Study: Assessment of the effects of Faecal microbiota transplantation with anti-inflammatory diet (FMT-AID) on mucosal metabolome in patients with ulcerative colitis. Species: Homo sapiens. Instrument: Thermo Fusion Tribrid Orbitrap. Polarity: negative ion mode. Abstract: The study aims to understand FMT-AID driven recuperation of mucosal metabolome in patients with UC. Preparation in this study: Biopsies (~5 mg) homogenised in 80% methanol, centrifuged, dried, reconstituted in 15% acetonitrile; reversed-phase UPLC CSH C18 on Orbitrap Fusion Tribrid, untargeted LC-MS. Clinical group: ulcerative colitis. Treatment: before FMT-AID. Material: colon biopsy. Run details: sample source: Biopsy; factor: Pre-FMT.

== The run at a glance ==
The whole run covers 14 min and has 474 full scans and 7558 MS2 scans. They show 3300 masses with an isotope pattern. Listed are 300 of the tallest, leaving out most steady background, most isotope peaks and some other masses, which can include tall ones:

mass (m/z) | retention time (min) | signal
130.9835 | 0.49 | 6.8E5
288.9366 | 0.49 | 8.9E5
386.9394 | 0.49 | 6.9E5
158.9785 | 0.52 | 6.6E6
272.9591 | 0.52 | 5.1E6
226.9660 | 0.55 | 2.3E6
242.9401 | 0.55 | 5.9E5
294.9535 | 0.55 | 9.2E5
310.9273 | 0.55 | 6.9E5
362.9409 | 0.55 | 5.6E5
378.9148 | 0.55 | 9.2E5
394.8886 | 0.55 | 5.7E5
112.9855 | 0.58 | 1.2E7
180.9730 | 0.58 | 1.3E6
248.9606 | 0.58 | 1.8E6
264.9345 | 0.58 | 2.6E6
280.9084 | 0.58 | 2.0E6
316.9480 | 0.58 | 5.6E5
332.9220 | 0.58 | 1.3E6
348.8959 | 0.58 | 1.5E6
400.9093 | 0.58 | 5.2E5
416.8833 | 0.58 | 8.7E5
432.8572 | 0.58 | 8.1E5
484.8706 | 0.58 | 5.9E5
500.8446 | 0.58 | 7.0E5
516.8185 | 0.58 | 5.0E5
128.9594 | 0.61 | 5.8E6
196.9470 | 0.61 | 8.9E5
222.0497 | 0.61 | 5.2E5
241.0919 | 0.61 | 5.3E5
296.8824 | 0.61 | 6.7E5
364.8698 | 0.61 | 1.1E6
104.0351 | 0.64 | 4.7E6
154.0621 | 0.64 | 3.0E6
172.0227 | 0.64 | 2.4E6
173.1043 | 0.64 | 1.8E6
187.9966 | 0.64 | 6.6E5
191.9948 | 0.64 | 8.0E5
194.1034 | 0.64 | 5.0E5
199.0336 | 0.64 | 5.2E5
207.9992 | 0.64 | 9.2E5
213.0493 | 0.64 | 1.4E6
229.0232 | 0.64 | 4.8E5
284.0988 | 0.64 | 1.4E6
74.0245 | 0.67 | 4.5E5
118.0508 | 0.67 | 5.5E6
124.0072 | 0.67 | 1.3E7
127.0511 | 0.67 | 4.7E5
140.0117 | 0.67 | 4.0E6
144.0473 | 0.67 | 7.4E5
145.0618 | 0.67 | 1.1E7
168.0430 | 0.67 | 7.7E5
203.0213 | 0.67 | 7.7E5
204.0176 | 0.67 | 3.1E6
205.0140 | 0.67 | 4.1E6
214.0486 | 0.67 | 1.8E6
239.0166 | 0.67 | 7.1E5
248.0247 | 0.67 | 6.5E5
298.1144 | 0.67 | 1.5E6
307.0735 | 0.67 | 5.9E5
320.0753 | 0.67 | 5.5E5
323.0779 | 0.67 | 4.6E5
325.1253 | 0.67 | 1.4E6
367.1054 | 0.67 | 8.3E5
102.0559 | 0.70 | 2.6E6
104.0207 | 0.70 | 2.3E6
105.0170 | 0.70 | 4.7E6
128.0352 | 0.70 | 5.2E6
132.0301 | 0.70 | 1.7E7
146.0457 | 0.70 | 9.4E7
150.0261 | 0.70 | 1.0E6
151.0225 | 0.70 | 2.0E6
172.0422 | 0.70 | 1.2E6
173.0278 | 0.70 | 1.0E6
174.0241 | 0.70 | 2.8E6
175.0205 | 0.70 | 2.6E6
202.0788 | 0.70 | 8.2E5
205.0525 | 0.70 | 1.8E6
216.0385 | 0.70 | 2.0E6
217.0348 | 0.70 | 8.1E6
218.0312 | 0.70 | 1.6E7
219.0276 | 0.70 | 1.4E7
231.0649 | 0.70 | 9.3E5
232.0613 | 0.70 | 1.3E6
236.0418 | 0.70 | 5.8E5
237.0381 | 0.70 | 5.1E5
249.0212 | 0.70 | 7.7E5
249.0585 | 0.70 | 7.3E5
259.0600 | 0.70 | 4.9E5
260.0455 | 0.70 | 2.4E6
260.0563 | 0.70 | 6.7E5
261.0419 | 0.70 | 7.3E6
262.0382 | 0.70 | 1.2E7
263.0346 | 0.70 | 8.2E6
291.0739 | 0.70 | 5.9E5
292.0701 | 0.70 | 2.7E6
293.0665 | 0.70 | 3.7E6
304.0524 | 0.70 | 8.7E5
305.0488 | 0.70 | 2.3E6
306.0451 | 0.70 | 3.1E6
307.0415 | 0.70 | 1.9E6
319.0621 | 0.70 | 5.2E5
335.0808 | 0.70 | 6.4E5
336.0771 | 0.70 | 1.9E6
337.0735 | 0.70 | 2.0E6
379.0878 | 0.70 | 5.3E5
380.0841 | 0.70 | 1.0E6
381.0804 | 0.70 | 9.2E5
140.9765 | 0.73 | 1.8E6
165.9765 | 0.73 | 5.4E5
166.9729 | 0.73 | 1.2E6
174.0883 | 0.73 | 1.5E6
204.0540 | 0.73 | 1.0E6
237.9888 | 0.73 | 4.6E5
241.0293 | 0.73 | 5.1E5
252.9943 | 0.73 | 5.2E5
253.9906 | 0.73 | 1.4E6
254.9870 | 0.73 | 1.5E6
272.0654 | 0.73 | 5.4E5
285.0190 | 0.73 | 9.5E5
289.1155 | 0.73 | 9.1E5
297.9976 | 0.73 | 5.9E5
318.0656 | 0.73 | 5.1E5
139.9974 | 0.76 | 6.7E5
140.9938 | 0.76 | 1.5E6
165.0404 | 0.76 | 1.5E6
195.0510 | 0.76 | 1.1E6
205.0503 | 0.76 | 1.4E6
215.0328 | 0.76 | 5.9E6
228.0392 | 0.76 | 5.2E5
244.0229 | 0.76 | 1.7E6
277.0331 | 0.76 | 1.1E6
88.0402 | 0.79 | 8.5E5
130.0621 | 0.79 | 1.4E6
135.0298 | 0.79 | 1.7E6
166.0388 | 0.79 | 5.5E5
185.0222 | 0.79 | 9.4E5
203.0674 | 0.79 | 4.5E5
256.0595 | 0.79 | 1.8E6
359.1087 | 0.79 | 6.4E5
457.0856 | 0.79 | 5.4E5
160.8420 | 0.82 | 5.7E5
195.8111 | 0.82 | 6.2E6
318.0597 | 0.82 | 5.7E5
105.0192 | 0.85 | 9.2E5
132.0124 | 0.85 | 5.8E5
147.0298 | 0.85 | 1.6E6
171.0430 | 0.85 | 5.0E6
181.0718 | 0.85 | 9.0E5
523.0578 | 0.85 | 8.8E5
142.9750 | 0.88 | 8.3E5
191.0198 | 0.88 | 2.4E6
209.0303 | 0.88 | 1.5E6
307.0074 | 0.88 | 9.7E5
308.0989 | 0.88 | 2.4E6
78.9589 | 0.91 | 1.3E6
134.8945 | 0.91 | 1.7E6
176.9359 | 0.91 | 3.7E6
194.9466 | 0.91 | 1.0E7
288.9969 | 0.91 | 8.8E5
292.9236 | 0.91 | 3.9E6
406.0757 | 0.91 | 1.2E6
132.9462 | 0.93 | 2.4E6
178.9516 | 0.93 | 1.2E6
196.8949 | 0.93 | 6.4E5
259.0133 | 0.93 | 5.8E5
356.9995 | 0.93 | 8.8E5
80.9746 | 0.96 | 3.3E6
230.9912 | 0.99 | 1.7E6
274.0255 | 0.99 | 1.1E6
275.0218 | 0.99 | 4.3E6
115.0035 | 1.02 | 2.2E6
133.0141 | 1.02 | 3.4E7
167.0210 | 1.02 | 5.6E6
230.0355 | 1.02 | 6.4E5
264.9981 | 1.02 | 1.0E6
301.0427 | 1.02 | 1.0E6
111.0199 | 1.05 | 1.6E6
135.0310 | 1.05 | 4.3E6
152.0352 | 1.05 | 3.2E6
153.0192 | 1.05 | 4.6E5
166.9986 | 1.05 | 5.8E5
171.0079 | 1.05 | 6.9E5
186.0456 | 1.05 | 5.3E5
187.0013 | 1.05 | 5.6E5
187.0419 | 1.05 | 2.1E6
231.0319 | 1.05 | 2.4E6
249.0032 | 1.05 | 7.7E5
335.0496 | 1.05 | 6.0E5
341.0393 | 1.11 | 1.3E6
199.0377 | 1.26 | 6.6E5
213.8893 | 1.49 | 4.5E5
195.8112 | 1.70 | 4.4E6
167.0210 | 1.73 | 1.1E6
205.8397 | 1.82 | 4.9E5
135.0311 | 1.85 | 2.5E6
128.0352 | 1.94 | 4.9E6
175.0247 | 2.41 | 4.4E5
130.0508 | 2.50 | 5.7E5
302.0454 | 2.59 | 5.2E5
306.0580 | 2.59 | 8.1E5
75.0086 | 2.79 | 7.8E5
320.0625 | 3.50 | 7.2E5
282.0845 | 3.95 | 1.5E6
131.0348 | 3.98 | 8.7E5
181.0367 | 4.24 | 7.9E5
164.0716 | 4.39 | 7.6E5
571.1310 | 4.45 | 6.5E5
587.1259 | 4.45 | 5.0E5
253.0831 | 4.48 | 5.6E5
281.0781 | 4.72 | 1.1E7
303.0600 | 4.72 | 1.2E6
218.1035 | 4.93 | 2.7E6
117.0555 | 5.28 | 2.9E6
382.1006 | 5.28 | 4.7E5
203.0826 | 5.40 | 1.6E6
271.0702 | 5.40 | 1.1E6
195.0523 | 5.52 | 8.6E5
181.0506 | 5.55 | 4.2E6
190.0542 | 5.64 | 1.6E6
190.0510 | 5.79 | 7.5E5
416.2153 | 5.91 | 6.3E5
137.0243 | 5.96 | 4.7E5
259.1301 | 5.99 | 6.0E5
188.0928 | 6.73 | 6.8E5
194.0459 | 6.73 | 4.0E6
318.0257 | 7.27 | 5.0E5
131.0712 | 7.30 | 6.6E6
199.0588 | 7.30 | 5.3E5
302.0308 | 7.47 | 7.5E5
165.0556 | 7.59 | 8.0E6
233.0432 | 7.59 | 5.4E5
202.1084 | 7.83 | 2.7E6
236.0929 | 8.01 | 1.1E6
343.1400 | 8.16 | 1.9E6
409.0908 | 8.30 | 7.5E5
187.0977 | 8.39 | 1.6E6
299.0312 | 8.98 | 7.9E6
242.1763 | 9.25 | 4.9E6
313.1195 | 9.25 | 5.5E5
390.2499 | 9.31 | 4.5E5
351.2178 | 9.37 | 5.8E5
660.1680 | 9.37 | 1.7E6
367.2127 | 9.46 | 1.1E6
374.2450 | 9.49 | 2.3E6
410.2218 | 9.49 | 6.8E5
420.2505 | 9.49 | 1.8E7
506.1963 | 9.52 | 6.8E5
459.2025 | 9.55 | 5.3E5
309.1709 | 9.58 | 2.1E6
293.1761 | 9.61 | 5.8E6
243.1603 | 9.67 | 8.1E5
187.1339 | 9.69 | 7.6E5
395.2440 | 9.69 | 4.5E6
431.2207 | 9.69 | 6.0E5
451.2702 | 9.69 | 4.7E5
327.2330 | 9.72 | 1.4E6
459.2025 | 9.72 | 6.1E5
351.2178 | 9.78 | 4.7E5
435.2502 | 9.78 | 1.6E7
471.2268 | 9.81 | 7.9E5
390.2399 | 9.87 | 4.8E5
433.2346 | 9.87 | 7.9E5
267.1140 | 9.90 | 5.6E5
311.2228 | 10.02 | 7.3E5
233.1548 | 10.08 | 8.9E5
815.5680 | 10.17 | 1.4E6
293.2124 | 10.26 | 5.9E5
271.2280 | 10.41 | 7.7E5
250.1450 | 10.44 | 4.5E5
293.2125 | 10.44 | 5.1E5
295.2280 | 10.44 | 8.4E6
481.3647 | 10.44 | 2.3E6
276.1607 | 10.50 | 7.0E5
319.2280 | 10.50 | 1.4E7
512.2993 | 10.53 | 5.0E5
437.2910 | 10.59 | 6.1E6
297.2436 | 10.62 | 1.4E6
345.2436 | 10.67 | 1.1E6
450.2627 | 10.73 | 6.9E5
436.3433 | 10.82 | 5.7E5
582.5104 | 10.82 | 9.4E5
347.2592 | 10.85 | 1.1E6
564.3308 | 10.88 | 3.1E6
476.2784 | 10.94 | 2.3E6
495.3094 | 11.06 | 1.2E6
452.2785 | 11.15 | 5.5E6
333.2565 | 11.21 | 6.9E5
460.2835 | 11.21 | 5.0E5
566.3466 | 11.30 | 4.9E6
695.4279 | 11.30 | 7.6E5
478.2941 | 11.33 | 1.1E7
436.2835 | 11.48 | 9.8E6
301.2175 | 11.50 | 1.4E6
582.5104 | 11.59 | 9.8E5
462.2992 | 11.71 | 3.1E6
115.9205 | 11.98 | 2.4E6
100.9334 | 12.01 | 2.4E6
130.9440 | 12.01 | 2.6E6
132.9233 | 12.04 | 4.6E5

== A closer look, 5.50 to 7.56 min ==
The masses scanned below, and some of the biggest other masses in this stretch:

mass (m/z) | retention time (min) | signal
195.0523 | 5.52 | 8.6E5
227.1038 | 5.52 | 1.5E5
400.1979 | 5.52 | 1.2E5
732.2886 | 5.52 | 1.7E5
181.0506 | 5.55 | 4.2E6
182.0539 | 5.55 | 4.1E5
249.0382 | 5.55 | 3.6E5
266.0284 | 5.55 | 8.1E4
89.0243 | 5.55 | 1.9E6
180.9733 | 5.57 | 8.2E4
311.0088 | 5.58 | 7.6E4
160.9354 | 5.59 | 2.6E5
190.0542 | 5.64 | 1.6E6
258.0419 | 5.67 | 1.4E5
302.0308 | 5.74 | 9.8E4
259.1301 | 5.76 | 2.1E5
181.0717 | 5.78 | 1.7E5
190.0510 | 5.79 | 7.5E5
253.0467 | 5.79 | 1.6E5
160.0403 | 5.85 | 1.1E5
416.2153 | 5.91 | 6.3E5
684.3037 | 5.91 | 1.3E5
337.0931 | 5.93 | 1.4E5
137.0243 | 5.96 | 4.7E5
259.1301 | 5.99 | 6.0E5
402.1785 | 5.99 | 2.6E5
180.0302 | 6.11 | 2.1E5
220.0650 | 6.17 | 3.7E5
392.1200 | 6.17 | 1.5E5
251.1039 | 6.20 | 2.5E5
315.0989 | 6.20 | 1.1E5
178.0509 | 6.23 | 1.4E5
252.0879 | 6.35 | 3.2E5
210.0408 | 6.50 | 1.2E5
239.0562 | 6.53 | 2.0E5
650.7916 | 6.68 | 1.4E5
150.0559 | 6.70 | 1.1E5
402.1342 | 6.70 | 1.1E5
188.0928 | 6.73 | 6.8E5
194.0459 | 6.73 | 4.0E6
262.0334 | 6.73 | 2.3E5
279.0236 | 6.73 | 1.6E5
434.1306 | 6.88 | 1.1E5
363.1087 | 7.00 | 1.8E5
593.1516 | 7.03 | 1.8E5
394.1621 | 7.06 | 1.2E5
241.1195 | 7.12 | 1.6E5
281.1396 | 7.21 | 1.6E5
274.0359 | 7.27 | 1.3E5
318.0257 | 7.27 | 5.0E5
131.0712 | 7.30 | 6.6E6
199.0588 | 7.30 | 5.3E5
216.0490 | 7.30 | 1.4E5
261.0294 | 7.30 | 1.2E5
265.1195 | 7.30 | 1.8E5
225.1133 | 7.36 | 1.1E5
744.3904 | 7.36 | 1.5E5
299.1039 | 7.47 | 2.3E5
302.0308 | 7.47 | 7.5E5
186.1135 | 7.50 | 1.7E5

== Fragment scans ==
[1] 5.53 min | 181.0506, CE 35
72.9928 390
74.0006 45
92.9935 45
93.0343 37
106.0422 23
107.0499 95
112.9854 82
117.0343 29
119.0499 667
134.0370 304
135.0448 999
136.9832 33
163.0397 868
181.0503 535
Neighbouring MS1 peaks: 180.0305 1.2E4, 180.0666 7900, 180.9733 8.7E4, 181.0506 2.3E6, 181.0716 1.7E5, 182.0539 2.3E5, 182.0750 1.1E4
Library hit: Hydroxyphenyllactic acid; C9H10O4; [M-H]-; O=C(O)C(O)Cc1ccc(O)cc1. Alternative with the same formula: 4-Hydroxyphenyllactic acid (CC(O)(C(=O)O)c1ccc(O)cc1).

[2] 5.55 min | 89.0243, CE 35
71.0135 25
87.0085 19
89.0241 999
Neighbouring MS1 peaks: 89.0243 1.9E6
[M-H]- of C3H6O3; best candidate, uncertain: Lactic acid, CC(O)C(=O)O. A better scan would help confirm this. Confidence 0.67.
Chance of each structure for C3H6O3 [M-H]-: Lactic acid, CC(O)C(=O)O: 0.67; Dihydroxyacetone, O=C(CO)CO: 0.07; none of these: 0.26

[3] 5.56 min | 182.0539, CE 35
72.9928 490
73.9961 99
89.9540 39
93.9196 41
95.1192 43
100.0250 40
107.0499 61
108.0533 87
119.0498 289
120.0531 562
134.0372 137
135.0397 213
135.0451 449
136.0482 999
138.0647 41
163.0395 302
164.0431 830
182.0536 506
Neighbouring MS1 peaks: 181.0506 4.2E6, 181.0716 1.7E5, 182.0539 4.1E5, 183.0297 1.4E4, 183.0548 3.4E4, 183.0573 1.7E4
The ion is C9H9O4-. What was isolated is the M+1 isotope of that ion.

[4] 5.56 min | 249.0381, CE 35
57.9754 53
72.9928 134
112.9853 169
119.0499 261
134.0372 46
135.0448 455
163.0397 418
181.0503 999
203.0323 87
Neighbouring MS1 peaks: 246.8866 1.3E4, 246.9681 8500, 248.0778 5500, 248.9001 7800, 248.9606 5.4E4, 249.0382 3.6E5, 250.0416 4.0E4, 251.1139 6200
Appears at about the same time as scan 1, and together they fit one molecule, C9H10O4, as [M-H]- there and [M-H+HCOONa]- here. That would make the ion C10H10NaO6-.

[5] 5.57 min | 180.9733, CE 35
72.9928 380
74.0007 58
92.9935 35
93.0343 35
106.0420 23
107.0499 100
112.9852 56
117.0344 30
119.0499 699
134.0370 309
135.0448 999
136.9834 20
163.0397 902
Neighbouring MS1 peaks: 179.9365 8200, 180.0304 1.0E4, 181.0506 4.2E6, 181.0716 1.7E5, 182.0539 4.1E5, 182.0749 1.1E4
Ion formula probably C3HF3NaO4-. Another ion of the same compound would help confirm this. Some main peaks are unassigned, so the spectrum may be mixed. The spectrum may be mixed.

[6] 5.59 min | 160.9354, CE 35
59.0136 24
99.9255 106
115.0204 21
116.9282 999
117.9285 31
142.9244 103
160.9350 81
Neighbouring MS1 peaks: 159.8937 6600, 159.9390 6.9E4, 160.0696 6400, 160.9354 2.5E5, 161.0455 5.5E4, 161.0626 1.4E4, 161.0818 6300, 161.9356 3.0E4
Reads as inorganic or metal-containing ion. Confidence 0.80.

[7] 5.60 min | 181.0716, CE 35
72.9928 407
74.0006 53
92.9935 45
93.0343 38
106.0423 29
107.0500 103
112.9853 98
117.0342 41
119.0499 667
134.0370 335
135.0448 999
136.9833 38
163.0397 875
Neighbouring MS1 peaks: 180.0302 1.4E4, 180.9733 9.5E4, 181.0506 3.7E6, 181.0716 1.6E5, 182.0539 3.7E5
Ion formula probably C6H13O6-. Some main peaks are unassigned, so the spectrum may be mixed. The spectrum may be mixed.

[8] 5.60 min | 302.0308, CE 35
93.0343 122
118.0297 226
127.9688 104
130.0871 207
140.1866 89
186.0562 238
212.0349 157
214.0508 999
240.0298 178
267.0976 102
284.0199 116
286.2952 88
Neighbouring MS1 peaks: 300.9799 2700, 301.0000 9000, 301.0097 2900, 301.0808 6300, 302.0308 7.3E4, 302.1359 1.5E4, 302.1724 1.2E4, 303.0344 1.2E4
Likely formula C14H9NO7 ([M-H]-, ion C14H8NO7-). Confidence 0.92.

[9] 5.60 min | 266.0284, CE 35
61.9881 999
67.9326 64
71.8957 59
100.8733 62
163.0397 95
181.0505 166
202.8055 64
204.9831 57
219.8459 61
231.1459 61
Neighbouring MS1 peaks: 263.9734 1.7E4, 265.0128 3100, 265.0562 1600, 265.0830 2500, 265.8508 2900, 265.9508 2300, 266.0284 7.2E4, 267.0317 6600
The ion is C9H7F3NO5-. Another ion of the same compound would help confirm this. Confidence 0.93.

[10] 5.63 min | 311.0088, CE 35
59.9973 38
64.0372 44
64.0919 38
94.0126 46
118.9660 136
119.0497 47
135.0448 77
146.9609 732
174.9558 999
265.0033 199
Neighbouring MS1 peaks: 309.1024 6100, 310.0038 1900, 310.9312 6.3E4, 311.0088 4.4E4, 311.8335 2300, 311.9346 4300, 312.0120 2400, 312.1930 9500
Reads as inorganic or metal-containing ion. Confidence 0.80. The spectrum may be mixed.

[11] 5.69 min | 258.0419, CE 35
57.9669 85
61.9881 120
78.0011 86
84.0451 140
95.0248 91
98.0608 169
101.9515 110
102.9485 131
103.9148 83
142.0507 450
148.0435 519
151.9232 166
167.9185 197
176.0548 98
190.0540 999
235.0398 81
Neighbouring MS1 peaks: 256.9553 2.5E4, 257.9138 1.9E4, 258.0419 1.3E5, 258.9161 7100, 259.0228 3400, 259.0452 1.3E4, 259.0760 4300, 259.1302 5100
The ion is C8H13NNaO5S-. Another ion of the same compound would help confirm this. Confidence 0.95.

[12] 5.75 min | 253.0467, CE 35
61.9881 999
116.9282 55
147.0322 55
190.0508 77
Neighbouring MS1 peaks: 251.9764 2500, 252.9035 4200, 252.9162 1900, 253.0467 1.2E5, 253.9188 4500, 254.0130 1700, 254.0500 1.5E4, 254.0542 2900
The ion is C10H9N2O6-. Confidence 0.99.

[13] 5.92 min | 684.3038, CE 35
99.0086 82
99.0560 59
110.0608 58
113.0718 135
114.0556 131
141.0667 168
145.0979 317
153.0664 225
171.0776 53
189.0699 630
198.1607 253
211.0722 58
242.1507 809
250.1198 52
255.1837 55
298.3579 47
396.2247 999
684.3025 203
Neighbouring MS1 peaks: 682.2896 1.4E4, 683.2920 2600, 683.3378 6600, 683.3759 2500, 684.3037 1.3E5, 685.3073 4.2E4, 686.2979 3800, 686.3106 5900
Likely formula C29H47N7O10S ([M-H]-, ion C29H46N7O10S-). Confidence 0.93.
Chance of each structure for C29H47N7O10S [M-H]-: CSCCC(NC(C)=O)C(=O)NC(CC(=O)O)C(=O)N1CCCC1C(=O)NCC(=O)N1CCCC1C(=O)NC(CCCCN)C(=O)O (in silico): 0.19; none of these: 0.81

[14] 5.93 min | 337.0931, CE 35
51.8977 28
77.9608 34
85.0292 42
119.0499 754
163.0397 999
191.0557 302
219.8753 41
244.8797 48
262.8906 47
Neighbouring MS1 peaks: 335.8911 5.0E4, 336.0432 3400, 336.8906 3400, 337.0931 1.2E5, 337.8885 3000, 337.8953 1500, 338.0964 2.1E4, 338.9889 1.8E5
Likely O=C(C=Cc1ccc(O)cc1)OC1CC(O)(C(=O)O)CC(O)C1O (C16H18O8, [M-H]-). Confidence 0.86. Likely class: Organooxygen compounds.
Chance of each structure for C16H18O8 [M-H]-: O=C(C=Cc1ccc(O)cc1)OC1CC(O)(C(=O)O)CC(O)C1O: 0.86; none of these: 0.14

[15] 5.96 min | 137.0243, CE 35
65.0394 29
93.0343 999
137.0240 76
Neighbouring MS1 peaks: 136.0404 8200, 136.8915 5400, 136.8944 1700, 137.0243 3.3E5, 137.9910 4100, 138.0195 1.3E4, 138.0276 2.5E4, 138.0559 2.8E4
Likely formula C7H6O3 ([M-H]-, ion C7H5O3-). Confidence 0.91.
Chance of each structure for C7H6O3 [M-H]-: Salicylic acid, O=C(O)c1ccccc1O: 0.27; 4-Hydroxybenzoic acid, O=C(O)c1ccc(O)cc1: 0.13; 5-oxocyclohexa-1,3-diene-1-carboxylic acid, O=C1C=CC=C(C(=O)O)C1: 0.04; none of these: 0.56

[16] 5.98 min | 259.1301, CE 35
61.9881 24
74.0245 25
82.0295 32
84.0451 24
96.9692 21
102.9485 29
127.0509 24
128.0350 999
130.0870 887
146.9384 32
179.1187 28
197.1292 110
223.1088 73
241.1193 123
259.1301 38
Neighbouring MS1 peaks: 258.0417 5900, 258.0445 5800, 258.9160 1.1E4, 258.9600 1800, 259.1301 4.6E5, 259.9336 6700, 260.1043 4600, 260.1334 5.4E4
The ion is C11H19N2O5-. Confidence 1.00. Likely class: Carboxylic acids and derivatives.

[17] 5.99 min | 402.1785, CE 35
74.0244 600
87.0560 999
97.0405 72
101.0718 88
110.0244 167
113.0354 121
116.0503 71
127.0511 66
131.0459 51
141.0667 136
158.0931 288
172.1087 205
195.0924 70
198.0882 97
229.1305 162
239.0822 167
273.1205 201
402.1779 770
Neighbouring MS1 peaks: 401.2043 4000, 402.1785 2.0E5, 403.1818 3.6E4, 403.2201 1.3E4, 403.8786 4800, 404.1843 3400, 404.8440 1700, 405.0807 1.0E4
Likely formula C19H25N5O5 ([M-H]-, ion C19H24N5O5-). Confidence 0.99. Likely class: Polypeptides.
Chance of each structure for C19H25N5O5 [M-H]-: CC(N)C(=O)NC(C)C(=O)NC(Cc1c[nH]c2ccccc12)C(=O)NCC(=O)O (in silico): 0.22; none of these: 0.78

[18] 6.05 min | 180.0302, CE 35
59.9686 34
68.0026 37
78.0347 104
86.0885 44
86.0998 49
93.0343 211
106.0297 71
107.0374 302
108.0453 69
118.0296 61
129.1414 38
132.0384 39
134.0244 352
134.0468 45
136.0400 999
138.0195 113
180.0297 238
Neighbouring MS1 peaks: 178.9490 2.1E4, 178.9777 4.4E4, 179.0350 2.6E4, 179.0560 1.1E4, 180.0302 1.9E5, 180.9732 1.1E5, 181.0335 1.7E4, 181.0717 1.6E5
The ion is C8H6NO4-. Confidence 1.00.

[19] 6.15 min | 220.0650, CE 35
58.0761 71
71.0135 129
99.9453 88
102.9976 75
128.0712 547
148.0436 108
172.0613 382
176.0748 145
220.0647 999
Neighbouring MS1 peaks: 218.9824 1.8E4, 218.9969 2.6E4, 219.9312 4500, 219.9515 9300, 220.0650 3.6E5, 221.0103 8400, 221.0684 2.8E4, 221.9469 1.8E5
Likely formula C8H15NO4S ([M-H]-, ion C8H14NO4S-). Confidence 0.98.
Chance of each structure for C8H15NO4S [M-H]-: N-lactoyl-Methionine, CSCCC(NC(=O)C(C)O)C(=O)O: 0.13; 2-(1-carboxyethylamino)-4-methylsulfanylbutanoic acid, CSCCC(NC(C)C(=O)O)C(=O)O: 0.10; none of these: 0.77

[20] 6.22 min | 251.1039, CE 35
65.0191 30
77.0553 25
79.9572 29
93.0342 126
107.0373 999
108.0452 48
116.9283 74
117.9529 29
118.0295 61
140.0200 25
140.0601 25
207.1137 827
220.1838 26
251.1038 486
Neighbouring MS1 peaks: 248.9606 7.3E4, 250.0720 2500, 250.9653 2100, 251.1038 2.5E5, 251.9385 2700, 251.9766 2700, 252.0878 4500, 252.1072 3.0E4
Likely formula C12H16N2O4 ([M-H]-, ion C12H15N2O4-). Confidence 0.98.
Chance of each structure for C12H16N2O4 [M-H]-: CC(C)C(N)C(=O)Nc1ccc(O)c(C(=O)O)c1: 0.24; none of these: 0.76

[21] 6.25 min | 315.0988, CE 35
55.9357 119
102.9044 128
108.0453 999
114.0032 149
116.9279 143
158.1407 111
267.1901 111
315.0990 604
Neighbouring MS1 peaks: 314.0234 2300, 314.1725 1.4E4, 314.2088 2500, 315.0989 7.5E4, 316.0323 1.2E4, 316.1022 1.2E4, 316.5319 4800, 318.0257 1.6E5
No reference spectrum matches. Candidate ion formulas, none certain: C16H15N2O5-, score 0.45.

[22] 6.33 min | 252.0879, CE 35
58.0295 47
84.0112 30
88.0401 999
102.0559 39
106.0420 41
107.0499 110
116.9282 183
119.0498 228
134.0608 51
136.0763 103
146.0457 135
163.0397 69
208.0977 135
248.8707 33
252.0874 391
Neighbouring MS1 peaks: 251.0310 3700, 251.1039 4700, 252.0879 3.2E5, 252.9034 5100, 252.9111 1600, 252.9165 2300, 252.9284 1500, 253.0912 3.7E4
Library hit: N-Lactoyl-tyrosine (N-Lac-Tyr); C12H15NO5; [M-H]-; C(C)(O)C(O)=NC(Cc1ccc(O)cc1)C(=O)O.

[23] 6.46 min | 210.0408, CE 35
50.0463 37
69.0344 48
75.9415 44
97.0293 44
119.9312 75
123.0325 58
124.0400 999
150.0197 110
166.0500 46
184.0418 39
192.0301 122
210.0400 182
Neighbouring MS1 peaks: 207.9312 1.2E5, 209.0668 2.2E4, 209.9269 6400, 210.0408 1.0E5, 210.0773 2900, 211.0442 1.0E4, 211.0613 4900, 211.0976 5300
The ion is C9H8NO5-. Confidence 1.00.

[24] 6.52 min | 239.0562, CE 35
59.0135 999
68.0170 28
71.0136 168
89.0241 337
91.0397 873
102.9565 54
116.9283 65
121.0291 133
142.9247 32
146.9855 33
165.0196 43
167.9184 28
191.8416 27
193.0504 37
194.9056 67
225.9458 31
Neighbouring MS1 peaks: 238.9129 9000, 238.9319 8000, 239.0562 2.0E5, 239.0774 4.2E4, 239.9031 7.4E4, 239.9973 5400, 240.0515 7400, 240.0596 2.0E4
The ion is C11H11O6-. Confidence 1.00.

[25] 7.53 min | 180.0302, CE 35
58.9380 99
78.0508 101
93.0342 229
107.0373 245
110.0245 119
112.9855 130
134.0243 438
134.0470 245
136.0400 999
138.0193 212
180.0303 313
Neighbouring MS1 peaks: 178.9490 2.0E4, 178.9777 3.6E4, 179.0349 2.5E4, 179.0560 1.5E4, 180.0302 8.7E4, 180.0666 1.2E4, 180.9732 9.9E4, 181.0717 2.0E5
The ion is C8H6NO4-. Confidence 1.00.

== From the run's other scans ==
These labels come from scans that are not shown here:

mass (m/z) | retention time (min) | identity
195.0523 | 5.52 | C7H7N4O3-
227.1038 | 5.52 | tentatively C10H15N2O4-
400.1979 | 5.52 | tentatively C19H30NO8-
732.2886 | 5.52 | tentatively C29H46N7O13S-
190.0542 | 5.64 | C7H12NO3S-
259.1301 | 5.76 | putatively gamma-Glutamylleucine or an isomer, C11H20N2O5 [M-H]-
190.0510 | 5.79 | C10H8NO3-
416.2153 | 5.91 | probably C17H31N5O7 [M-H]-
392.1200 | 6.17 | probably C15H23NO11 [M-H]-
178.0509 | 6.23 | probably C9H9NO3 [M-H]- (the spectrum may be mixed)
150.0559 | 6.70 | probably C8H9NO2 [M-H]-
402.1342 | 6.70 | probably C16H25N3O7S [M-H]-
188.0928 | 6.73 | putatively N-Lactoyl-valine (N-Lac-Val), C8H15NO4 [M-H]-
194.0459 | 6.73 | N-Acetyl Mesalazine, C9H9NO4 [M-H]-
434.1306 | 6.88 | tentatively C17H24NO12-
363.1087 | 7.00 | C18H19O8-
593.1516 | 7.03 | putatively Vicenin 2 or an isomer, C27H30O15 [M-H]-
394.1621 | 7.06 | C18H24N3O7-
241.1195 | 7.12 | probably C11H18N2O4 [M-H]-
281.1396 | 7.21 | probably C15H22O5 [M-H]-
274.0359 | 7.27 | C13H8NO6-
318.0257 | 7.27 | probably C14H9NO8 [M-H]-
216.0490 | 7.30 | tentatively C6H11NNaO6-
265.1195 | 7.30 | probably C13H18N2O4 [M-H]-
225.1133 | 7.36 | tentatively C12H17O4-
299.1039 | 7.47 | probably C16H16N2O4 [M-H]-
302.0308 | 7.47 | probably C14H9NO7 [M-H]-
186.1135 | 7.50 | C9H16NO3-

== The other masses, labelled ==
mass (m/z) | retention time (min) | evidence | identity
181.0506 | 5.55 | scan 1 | putatively Hydroxyphenyllactic acid or an isomer, C9H10O4 [M-H]-
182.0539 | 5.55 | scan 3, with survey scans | probably an isotope peak of 181.0506
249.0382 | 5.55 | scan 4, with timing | probably [M-H+HCOONa]- of the molecule that gives 181.0506 (putatively Hydroxyphenyllactic acid or an isomer)
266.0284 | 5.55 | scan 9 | probably C9H7F3NO5-
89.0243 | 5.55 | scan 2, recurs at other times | tentatively Lactic acid, C3H6O3 [M-H]- (perhaps background, or a peak's tail)
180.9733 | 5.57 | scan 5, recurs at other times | tentatively C3HF3NaO4- (the spectrum may be mixed) (perhaps background, or a peak's tail)
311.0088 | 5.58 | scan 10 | probably an inorganic or metal-containing ion
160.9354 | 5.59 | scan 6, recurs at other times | probably an inorganic or metal-containing ion (perhaps background, or a peak's tail)
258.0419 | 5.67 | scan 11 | probably C8H13NNaO5S-
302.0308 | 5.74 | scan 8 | probably C14H9NO7 [M-H]-
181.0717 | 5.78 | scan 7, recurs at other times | tentatively C6H13O6- (the spectrum may be mixed) (perhaps background, or a peak's tail)
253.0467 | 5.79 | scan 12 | C10H9N2O6-
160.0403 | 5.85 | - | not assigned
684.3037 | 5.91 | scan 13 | probably C29H47N7O10S [M-H]-
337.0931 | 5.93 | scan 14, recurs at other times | likely O=C(C=Cc1ccc(O)cc1)OC1CC(O)(C(=O)O)CC(O)C1O, C16H18O8 [M-H]- (perhaps background, or a peak's tail)
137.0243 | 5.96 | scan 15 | probably C7H6O3 [M-H]-
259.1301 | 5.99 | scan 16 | C11H19N2O5-
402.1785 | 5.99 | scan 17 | probably C19H25N5O5 [M-H]-
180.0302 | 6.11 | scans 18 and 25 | C8H6NO4-
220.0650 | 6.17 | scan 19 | probably C8H15NO4S [M-H]-
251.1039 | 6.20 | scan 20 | probably C12H16N2O4 [M-H]-
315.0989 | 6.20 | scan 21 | not assigned
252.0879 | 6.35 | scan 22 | putatively N-Lactoyl-tyrosine (N-Lac-Tyr), C12H15NO5 [M-H]-
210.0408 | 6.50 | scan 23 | C9H8NO5-
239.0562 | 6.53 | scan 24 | C11H11O6-
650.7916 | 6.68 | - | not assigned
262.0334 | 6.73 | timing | probably [M-H+HCOONa]- of the molecule that gives 194.0459 (N-Acetyl Mesalazine)
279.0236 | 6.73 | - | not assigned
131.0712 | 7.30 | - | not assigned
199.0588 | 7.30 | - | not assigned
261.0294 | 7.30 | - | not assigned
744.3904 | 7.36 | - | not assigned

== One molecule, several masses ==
- At 5.55 min, 2 masses probably come from one molecule, putatively Hydroxyphenyllactic acid or an isomer (C9H10O4): 181.0506 [M-H]- and 249.0382 [M-H+HCOONa]-.
- At 6.73 min, 2 masses probably come from one molecule, N-Acetyl Mesalazine (C9H9NO4): 194.0459 [M-H]- and 262.0334 [M-H+HCOONa]-.